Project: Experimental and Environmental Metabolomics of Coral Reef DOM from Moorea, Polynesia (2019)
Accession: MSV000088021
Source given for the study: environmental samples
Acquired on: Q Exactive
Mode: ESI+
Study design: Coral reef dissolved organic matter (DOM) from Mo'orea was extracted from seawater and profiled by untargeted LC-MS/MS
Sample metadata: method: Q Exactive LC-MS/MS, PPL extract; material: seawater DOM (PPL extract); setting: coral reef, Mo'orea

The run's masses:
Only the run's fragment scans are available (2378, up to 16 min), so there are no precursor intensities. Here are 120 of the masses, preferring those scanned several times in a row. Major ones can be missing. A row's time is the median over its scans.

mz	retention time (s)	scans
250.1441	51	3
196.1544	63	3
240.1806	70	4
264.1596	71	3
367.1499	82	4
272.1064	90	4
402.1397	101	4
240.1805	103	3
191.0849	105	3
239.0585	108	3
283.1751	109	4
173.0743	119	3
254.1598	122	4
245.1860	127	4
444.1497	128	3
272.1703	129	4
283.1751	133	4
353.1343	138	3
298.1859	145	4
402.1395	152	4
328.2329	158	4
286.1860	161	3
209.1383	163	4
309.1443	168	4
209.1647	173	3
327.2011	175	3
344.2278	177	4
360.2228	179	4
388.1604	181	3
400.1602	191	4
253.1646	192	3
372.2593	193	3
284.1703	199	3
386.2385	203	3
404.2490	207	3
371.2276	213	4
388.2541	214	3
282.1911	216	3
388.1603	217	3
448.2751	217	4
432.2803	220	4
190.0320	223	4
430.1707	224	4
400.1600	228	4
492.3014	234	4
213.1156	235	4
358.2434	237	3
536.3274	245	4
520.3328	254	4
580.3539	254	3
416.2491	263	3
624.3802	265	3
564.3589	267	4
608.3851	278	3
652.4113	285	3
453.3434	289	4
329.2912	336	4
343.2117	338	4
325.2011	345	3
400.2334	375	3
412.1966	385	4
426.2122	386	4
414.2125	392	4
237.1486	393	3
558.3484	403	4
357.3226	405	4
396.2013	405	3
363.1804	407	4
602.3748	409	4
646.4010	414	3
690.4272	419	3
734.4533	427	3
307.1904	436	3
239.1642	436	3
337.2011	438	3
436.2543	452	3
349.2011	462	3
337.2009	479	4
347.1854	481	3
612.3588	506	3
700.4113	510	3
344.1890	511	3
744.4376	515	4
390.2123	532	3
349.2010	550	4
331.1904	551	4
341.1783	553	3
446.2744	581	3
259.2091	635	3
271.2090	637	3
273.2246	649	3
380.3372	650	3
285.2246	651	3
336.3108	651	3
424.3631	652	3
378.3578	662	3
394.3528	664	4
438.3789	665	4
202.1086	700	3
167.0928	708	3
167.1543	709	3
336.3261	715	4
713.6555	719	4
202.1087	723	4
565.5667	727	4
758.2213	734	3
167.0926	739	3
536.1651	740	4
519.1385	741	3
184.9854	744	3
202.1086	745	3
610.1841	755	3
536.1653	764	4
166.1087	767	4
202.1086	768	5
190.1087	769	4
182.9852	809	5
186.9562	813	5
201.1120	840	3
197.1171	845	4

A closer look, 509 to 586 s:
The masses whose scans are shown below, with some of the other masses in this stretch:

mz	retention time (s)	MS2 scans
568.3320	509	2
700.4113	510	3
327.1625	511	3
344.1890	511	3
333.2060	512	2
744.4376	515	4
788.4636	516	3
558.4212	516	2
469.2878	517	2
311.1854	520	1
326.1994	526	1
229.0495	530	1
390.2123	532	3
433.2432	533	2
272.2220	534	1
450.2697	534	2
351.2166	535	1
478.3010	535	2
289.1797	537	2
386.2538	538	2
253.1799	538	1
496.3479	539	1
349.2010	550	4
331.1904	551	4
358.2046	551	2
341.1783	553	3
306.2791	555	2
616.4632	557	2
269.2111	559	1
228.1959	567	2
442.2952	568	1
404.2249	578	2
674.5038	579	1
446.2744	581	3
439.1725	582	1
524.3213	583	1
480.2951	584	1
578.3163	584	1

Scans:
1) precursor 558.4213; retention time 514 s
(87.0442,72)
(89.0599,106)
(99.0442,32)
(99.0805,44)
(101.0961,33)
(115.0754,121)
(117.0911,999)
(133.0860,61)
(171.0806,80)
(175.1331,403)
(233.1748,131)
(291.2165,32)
Tentatively PPG (9), CC(O)COC(C)COC(C)COC(C)COC(C)COC(C)COC(C)COC(C)COC(C)CO (C27H56O10, [M+NH4]+). (p = 0.65). Class: Organooxygen compounds.
Annotated peaks: 233.1748 C12H25O4+ | 175.1331 C9H19O3+ | 171.0806 C12H11O+ | 133.0860 C6H13O3+ | 117.0911 C6H13O2+ | 115.0754 C6H11O2+ | 99.0805 C6H11O+ | 89.0599 C4H9O2+ | 87.0442 C4H7O2+
Candidates for C27H56O10 [M+NH4]+, with the chance of each: PPG (9), CC(O)COC(C)COC(C)COC(C)COC(C)COC(C)COC(C)COC(C)COC(C)CO, p=0.65 | not listed, p=0.35

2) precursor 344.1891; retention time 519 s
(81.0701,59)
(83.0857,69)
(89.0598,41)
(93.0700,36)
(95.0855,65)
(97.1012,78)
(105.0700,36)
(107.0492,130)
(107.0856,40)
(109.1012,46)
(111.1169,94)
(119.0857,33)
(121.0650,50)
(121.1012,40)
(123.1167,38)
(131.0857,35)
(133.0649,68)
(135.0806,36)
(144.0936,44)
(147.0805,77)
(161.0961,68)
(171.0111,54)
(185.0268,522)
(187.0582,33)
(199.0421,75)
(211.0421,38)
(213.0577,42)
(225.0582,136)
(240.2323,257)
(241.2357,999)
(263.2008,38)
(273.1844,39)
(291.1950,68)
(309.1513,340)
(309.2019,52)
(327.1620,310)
The ion is C17H30NO4S+. This scan alone may not settle the call. (p = 0.96).
Annotated peaks: 327.1620 C17H27O4S+ loss of NH3 | 309.1513 C17H25O3S+ loss of H2O + NH3 | 240.2323 C15H30NO+ loss of C2O3S | 213.0577 C10H13O3S+ loss of C7H17NO | 199.0421 C9H11O3S+ loss of C8H19NO | 185.0268 C8H9O3S+ loss of C9H21NO | 171.0111 C7H7O3S+ loss of C10H23NO | 161.0961 C11H13O+ | 147.0805 C10H11O+ | 133.0649 C9H9O+ | 121.0650 C8H9O+ | 111.1169 C8H15+ | 109.1012 C8H13+ | 107.0492 C7H7O+ | 97.1012 C7H13+ | 95.0855 C7H11+ | 83.0857 C6H11+ | 81.0701 C6H9+

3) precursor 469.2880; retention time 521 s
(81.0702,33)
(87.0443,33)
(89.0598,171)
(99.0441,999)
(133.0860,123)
Fragments with one fitting formula: 133.0860 C6H13O3+, 99.0441 C5H7O2+, 89.0598 C4H9O2+.

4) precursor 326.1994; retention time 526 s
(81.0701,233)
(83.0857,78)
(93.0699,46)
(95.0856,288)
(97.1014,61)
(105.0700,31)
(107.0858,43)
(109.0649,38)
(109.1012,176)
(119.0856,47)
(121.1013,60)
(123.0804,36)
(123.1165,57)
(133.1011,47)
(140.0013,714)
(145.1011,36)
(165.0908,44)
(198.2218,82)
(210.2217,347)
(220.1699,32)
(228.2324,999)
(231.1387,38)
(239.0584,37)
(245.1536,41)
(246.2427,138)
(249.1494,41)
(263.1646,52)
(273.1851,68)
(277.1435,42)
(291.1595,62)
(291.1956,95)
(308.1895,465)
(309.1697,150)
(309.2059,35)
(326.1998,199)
C14H32NO5S+; most likely C14H31NO5S as [M+H]+. No structure assigned. (p = 0.96).
Annotated peaks: 326.1998 C14H32NO5S+ (precursor) | 308.1895 C14H30NO4S+ loss of H2O | 246.2427 C14H32NO2+ loss of SO3 | 228.2324 C14H30NO+ loss of H2O4S | 198.2218 C13H28N+ loss of CH4O5S | 165.0908 C10H13O2+ | 140.0013 C2H6NO4S+ loss of C12H26O | 133.1011 C10H13+ | 123.1165 C9H15+ | 121.1013 C9H13+ | 119.0856 C9H11+ | 109.1012 C8H13+ | 107.0858 C8H11+ | 97.1014 C7H13+ | 95.0856 C7H11+ | 93.0699 C7H9+ | 83.0857 C6H11+ | 81.0701 C6H9+
Candidates for C14H31NO5S [M+H]+, with the chance of each: CCCCCCCCCCCC(O)C(N)COS(=O)(=O)O (in silico), p=0.14 | not listed, p=0.86

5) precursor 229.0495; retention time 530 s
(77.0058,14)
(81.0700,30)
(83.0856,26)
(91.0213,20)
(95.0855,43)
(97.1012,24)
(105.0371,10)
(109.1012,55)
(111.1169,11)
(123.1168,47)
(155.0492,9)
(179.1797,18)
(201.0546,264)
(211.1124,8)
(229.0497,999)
Best ion formula, uncertain: C13H9O4+. (p = 0.80).
Annotated peaks: 229.0497 C13H9O4+ (precursor) | 201.0546 C12H9O3+ loss of CO

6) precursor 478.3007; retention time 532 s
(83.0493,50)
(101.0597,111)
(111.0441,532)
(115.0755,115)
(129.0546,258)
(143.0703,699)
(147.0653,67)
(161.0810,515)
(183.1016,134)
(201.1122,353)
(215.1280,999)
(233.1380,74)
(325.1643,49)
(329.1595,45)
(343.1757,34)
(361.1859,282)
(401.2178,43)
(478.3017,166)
C23H44NO9+; most likely C23H40O9 as [M+NH4]+. No structure assigned. (p = 0.89).
Annotated peaks: 478.3017 C23H44NO9+ (precursor) | 401.2178 C20H33O8+ | 361.1859 C17H29O8+ loss of C6H15NO | 233.1380 C11H21O5+ | 215.1280 C11H19O4+ | 201.1122 C10H17O4+ | 183.1016 C10H15O3+ | 161.0810 C7H13O4+ | 147.0653 C6H11O4+ | 143.0703 C7H11O3+ | 129.0546 C6H9O3+ | 115.0755 C6H11O2+ | 111.0441 C6H7O2+ | 101.0597 C5H9O2+ | 83.0493 C5H7O+

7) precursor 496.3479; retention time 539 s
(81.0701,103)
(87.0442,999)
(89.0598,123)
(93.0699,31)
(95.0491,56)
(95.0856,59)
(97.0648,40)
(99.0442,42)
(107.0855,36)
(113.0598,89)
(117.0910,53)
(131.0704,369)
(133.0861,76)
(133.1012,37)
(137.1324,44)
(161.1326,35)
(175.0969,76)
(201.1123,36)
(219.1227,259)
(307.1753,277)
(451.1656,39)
C24H50NO9+; most likely C24H46O9 as [M+NH4]+. No structure assigned. (p = 0.99).
Annotated peaks: 307.1753 C14H27O7+ loss of C10H23NO2 | 219.1227 C10H19O5+ | 175.0969 C8H15O4+ | 137.1324 C10H17+ | 133.0861 C6H13O3+ | 131.0704 C6H11O3+ | 117.0910 C6H13O2+ | 113.0598 C6H9O2+ | 99.0442 C5H7O2+ | 97.0648 C6H9O+ | 95.0856 C7H11+ | 95.0491 C6H7O+ | 89.0598 C4H9O2+ | 87.0442 C4H7O2+ | 81.0701 C6H9+

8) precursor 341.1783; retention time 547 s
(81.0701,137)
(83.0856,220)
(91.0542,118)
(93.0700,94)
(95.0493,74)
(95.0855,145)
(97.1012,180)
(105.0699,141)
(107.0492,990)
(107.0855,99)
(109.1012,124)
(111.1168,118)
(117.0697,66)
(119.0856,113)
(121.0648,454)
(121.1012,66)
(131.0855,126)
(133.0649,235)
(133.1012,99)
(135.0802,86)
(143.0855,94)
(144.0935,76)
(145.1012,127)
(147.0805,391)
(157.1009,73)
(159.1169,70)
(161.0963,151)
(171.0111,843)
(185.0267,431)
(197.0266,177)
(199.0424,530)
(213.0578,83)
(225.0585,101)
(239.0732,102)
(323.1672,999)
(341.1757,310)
Best ion formula, uncertain: C18H29O4S+. This scan alone may not settle the call. (p = 0.75).
Annotated peaks: 341.1757 C18H29O4S+ (precursor) | 323.1672 C18H27O3S+ loss of H2O | 239.0732 C12H15O3S+ loss of C6H14O | 225.0585 C11H13O3S+ loss of C7H16O | 213.0578 C10H13O3S+ loss of C8H16O | 199.0424 C9H11O3S+ loss of C9H18O | 197.0266 C9H9O3S+ loss of C9H20O | 185.0267 C8H9O3S+ loss of C10H20O | 171.0111 C7H7O3S+ loss of C11H22O | 161.0963 C11H13O+ loss of C7H16O3S | 159.1169 C12H15+ loss of C6H14O4S | 157.1009 C12H13+ | 147.0805 C10H11O+ loss of C8H18O3S | 145.1012 C11H13+ loss of C7H16O4S | 143.0855 C11H11+ | 135.0802 C9H11O+ | 133.1012 C10H13+ | 133.0649 C9H9O+ | 131.0855 C10H11+ | 121.1012 C9H13+ | 121.0648 C8H9O+ | 119.0856 C9H11+ | 117.0697 C9H9+ | 111.1168 C8H15+ | 109.1012 C8H13+ | 107.0855 C8H11+ | 107.0492 C7H7O+ | 105.0699 C8H9+ | 97.1012 C7H13+ | 95.0855 C7H11+ | 95.0493 C6H7O+ | 93.0700 C7H9+ | 91.0542 C7H7+ | 83.0856 C6H11+ | 81.0701 C6H9+

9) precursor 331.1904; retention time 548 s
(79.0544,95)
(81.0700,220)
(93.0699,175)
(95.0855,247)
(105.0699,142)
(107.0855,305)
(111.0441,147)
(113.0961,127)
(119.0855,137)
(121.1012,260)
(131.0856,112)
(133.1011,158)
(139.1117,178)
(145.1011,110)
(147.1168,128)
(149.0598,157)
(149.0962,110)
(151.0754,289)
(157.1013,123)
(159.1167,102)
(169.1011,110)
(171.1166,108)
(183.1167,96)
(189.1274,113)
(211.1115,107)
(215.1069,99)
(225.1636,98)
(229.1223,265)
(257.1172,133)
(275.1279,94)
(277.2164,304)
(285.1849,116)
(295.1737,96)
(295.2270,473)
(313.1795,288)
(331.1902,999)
The ion is C20H27O4+. (p = 1.00).
Annotated peaks: 331.1902 C20H27O4+ (precursor) | 313.1795 C20H25O3+ loss of H2O | 285.1849 C19H25O2+ loss of CH2O2 | 275.1279 C16H19O4+ loss of C4H8 | 257.1172 C16H17O3+ loss of C4H10O | 229.1223 C15H17O2+ loss of C5H10O2 | 225.1636 C17H21+ loss of C3H6O4 | 215.1069 C14H15O2+ loss of C6H12O2 | 211.1115 C15H15O+ loss of C5H12O3 | 189.1274 C13H17O+ loss of C7H10O3 | 183.1167 C14H15+ loss of C6H12O4 | 171.1166 C13H15+ loss of C7H12O4 | 169.1011 C13H13+ loss of C7H14O4 | 159.1167 C12H15+ loss of C8H12O4 | 157.1013 C12H13+ loss of C8H14O4 | 151.0754 C9H11O2+ loss of C11H16O2 | 149.0962 C10H13O+ loss of C10H14O3 | 149.0598 C9H9O2+ loss of C11H18O2 | 147.1168 C11H15+ loss of C9H12O4 | 145.1011 C11H13+ loss of C9H14O4 | 139.1117 C9H15O+ loss of C11H12O3 | 133.1011 C10H13+ loss of C10H14O4 | 131.0856 C10H11+ | 121.1012 C9H13+ | 119.0855 C9H11+ | 113.0961 C7H13O+ | 111.0441 C6H7O2+ | 107.0855 C8H11+ | 105.0699 C8H9+ | 95.0855 C7H11+ | 93.0699 C7H9+ | 81.0700 C6H9+ | 79.0544 C6H7+

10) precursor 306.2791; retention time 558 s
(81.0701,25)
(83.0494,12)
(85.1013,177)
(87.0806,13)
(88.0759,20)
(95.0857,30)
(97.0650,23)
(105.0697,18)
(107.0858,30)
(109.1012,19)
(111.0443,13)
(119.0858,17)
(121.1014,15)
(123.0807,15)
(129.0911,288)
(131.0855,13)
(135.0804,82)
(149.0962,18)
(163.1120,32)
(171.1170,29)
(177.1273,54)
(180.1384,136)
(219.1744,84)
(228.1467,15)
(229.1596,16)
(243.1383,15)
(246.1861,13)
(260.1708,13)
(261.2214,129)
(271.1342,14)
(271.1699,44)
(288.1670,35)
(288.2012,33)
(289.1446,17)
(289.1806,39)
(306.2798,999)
Best ion formula, uncertain: C20H36NO+. (p = 0.82).
Annotated peaks: 306.2798 C20H36NO+ (precursor) | 261.2214 C18H29O+ loss of C2H7N | 219.1744 C15H23O+ loss of C5H13N | 180.1384 C11H18NO+ loss of C9H18 | 177.1273 C12H17O+ loss of C8H19N | 163.1120 C11H15O+ loss of C9H21N | 149.0962 C10H13O+ loss of C10H23N | 135.0804 C9H11O+ loss of C11H25N | 131.0855 C10H11+ | 123.0807 C8H11O+ loss of C12H25N | 121.1014 C9H13+ loss of C11H23NO | 119.0858 C9H11+ loss of C11H25NO | 109.1012 C8H13+ loss of C12H23NO | 107.0858 C8H11+ loss of C12H25NO | 105.0697 C8H9+ | 97.0650 C6H9O+ | 95.0857 C7H11+ | 88.0759 C4H10NO+ | 87.0806 C5H11O+ | 85.1013 C6H13+ | 83.0494 C5H7O+ | 81.0701 C6H9+

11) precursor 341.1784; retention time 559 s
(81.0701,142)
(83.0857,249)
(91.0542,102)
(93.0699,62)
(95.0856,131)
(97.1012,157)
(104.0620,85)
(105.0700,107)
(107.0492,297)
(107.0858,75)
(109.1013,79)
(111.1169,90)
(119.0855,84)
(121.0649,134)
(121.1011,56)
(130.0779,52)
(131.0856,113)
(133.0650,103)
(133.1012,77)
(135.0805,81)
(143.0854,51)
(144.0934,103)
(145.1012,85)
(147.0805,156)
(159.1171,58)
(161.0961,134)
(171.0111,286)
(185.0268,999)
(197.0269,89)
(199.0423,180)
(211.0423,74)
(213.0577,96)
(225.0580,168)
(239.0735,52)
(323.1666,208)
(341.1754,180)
Best ion formula, uncertain: C18H29O4S+. (p = 0.76).
Annotated peaks: 341.1754 C18H29O4S+ (precursor) | 239.0735 C12H15O3S+ loss of C6H14O | 225.0580 C11H13O3S+ loss of C7H16O | 213.0577 C10H13O3S+ loss of C8H16O | 211.0423 C10H11O3S+ loss of C8H18O | 199.0423 C9H11O3S+ loss of C9H18O | 197.0269 C9H9O3S+ loss of C9H20O | 185.0268 C8H9O3S+ loss of C10H20O | 171.0111 C7H7O3S+ loss of C11H22O | 161.0961 C11H13O+ loss of C7H16O3S | 159.1171 C12H15+ loss of C6H14O4S | 147.0805 C10H11O+ loss of C8H18O3S | 145.1012 C11H13+ loss of C7H16O4S | 144.0934 C11H12+• | 143.0854 C11H11+ | 135.0805 C9H11O+ | 133.1012 C10H13+ | 133.0650 C9H9O+ | 131.0856 C10H11+ | 121.1011 C9H13+ | 121.0649 C8H9O+ | 119.0855 C9H11+ | 111.1169 C8H15+ | 109.1013 C8H13+ | 107.0858 C8H11+ | 107.0492 C7H7O+ | 105.0700 C8H9+ | 97.1012 C7H13+ | 95.0856 C7H11+ | 93.0699 C7H9+ | 91.0542 C7H7+ | 83.0857 C6H11+ | 81.0701 C6H9+

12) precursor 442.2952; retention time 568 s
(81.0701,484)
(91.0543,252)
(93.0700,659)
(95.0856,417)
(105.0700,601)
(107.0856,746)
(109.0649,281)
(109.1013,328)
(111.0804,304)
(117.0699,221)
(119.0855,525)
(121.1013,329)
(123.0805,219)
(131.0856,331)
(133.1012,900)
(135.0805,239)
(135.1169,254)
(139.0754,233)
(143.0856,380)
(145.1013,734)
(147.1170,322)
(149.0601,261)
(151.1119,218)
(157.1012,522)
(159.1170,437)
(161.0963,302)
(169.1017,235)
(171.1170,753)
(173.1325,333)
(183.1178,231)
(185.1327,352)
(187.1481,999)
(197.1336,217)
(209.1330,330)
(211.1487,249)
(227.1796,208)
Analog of FA 22:6 amide of glycine; mass difference +56.0262, +C3H4O. So [M+H]+ of C27H39NO4. The link is tentative.
Annotated peaks: 211.1487 C16H19+ | 209.1330 C16H17+ | 187.1481 C14H19+ | 185.1327 C14H17+ | 183.1178 C14H15+ | 173.1325 C13H17+ | 171.1170 C13H15+ | 169.1017 C13H13+ | 161.0963 C11H13O+ | 159.1170 C12H15+ | 157.1012 C12H13+ | 151.1119 C10H15O+ | 147.1170 C11H15+ | 145.1013 C11H13+ | 143.0856 C11H11+ | 135.1169 C10H15+ | 135.0805 C9H11O+ | 133.1012 C10H13+ | 131.0856 C10H11+ | 123.0805 C8H11O+ | 121.1013 C9H13+ | 119.0855 C9H11+ | 117.0699 C9H9+ | 111.0804 C7H11O+ | 109.1013 C8H13+ | 107.0856 C8H11+ | 105.0700 C8H9+ | 95.0856 C7H11+ | 93.0700 C7H9+ | 91.0543 C7H7+ | 81.0701 C6H9+

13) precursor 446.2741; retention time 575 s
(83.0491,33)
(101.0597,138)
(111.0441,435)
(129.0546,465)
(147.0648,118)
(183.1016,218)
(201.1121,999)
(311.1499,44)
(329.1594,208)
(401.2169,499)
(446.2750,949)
Best ion formula, uncertain: C22H40NO8+. (p = 0.72).
Annotated peaks: 446.2750 C22H40NO8+ (precursor) | 401.2169 C20H33O8+ loss of C2H7N | 329.1594 C16H25O7+ loss of C6H15NO | 201.1121 C10H17O4+ | 183.1016 C10H15O3+ | 147.0648 C6H11O4+ | 129.0546 C6H9O3+ | 111.0441 C6H7O2+ | 101.0597 C5H9O2+

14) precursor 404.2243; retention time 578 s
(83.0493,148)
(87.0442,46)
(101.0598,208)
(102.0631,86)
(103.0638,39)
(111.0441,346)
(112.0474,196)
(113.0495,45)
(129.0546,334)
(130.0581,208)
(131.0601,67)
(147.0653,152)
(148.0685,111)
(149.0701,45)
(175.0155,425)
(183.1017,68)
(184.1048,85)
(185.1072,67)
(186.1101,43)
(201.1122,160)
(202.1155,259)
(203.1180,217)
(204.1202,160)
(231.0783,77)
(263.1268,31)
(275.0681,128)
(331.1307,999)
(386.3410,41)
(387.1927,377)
Fragments with one fitting formula: 147.0653 C6H11O4+, 129.0546 C6H9O3+, 111.0441 C6H7O2+, 101.0598 C5H9O2+, 83.0493 C5H7O+.

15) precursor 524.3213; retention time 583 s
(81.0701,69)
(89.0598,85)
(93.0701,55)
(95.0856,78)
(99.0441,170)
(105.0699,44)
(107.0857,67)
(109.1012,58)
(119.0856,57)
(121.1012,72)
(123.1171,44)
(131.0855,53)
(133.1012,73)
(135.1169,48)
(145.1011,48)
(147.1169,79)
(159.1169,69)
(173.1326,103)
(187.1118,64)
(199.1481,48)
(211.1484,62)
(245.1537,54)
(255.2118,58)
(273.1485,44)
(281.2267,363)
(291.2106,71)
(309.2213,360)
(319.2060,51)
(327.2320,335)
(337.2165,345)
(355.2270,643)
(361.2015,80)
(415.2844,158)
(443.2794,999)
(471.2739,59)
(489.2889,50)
Best ion formula, uncertain: C28H46NO8+. (p = 0.73).
Annotated peaks: 471.2739 C28H39O6+ loss of 2 H2O + NH3 | 443.2794 C27H39O5+ | 415.2844 C26H39O4+ loss of C2H7NO4 | 361.2015 C21H29O5+ loss of C7H17NO3 | 327.2320 C22H31O2+ loss of C6H15NO6 | 281.2267 C21H29+ | 273.1485 C17H21O3+ | 255.2118 C19H27+ | 245.1537 C16H21O2+ | 211.1484 C16H19+ | 199.1481 C15H19+ | 187.1118 C13H15O+ | 173.1326 C13H17+ | 159.1169 C12H15+ | 147.1169 C11H15+ | 145.1011 C11H13+ | 135.1169 C10H15+ | 133.1012 C10H13+ | 131.0855 C10H11+ | 123.1171 C9H15+ | 121.1012 C9H13+ | 119.0856 C9H11+ | 109.1012 C8H13+ | 107.0857 C8H11+ | 105.0699 C8H9+ | 99.0441 C5H7O2+ | 95.0856 C7H11+ | 93.0701 C7H9+ | 81.0701 C6H9+
Candidates for C28H42O8 [M+NH4]+, with the chance of each: CC12C(O)CC(OC3CC(O)C(O)CO3)CC1CCC1C2CCC2(C)C(C3=CC(=O)OC3)CCC12O, p=0.14 | not listed, p=0.86

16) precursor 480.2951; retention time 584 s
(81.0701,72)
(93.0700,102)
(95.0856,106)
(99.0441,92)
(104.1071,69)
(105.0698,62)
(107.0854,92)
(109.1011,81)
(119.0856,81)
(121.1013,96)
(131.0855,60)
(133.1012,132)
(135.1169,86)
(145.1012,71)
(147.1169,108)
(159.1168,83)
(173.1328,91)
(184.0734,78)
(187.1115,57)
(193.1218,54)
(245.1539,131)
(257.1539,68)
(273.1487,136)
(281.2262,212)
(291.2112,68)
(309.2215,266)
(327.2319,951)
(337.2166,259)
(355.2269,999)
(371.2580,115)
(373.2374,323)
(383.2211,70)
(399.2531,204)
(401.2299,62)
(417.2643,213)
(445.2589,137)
Best ion formula, uncertain: C26H42NO7+. (p = 0.80).
Annotated peaks: 445.2589 C26H37O6+ loss of H2O + NH3 | 417.2643 C25H37O5+ loss of CH5NO2 | 399.2531 C25H35O4+ | 383.2211 C24H31O4+ | 373.2374 C23H33O4+ loss of C3H9NO3 | 371.2580 C24H35O3+ loss of C2H7NO4 | 355.2269 C23H31O3+ | 337.2166 C23H29O2+ | 327.2319 C22H31O2+ loss of C4H11NO5 | 281.2262 C21H29+ loss of C5H13NO7 | 273.1487 C17H21O3+ | 257.1539 C17H21O2+ | 245.1539 C16H21O2+ | 193.1218 C12H17O2+ | 187.1115 C13H15O+ | 173.1328 C13H17+ | 159.1168 C12H15+ | 147.1169 C11H15+ | 145.1012 C11H13+ | 135.1169 C10H15+ | 133.1012 C10H13+ | 131.0855 C10H11+ | 121.1013 C9H13+ | 119.0856 C9H11+ | 109.1011 C8H13+ | 107.0854 C8H11+ | 105.0698 C8H9+ | 99.0441 C5H7O2+ | 95.0856 C7H11+ | 93.0700 C7H9+ | 81.0701 C6H9+
Candidates for C26H38O7 [M+NH4]+, with the chance of each: CC(O)C(=O)OCC12CCC(O)CC1CCC1C2CCC2(C)C(C3=CC(=O)OC3)CCC12O, p=0.13 | not listed, p=0.87

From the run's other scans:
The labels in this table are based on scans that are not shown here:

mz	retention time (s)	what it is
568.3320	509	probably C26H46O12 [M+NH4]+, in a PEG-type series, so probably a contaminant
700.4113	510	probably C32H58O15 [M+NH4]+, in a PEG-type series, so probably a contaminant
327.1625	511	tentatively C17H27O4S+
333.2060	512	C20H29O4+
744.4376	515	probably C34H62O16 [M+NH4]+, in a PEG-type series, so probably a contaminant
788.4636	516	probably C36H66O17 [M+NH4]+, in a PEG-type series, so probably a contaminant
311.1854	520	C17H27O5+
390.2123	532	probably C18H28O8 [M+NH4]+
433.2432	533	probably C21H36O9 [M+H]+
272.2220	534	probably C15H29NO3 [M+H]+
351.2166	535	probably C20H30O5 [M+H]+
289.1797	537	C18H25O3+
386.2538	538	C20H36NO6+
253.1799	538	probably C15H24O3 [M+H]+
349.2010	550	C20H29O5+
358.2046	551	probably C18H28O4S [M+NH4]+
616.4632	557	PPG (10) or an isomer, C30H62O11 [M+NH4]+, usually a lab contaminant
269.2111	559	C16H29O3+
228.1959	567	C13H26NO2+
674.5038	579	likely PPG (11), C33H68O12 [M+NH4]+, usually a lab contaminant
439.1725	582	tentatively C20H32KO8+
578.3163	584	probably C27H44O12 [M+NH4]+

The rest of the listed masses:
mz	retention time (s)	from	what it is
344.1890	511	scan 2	probably C17H30NO4S+
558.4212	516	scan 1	tentatively PPG (9), C27H56O10 [M+NH4]+, usually a lab contaminant
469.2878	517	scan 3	unknown
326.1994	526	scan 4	probably C14H31NO5S [M+H]+
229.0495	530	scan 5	tentatively C13H9O4+
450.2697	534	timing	probably [M+NH4]+ of the molecule that gives 433.2432 (C21H36O9)
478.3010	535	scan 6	probably C23H40O9 [M+NH4]+
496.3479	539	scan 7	probably C24H46O9 [M+NH4]+
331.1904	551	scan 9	C20H27O4+
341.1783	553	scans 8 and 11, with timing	probably [M+H]+ of the molecule that gives 358.2046 (C18H28O4S)
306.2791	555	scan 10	tentatively C20H36NO+
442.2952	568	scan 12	probably C27H39NO4 [M+H]+
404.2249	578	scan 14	unknown
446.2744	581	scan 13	tentatively C22H40NO8+
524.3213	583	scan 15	tentatively C28H46NO8+
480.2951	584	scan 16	tentatively C26H42NO7+

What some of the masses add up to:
- At 533 s, 2 masses probably come from one molecule, C21H36O9: 433.2432 [M+H]+ and 450.2697 [M+NH4]+.
- At 551 s, 2 masses probably come from one molecule, C18H28O4S: 358.2046 [M+NH4]+ and 341.1783 [M+H]+.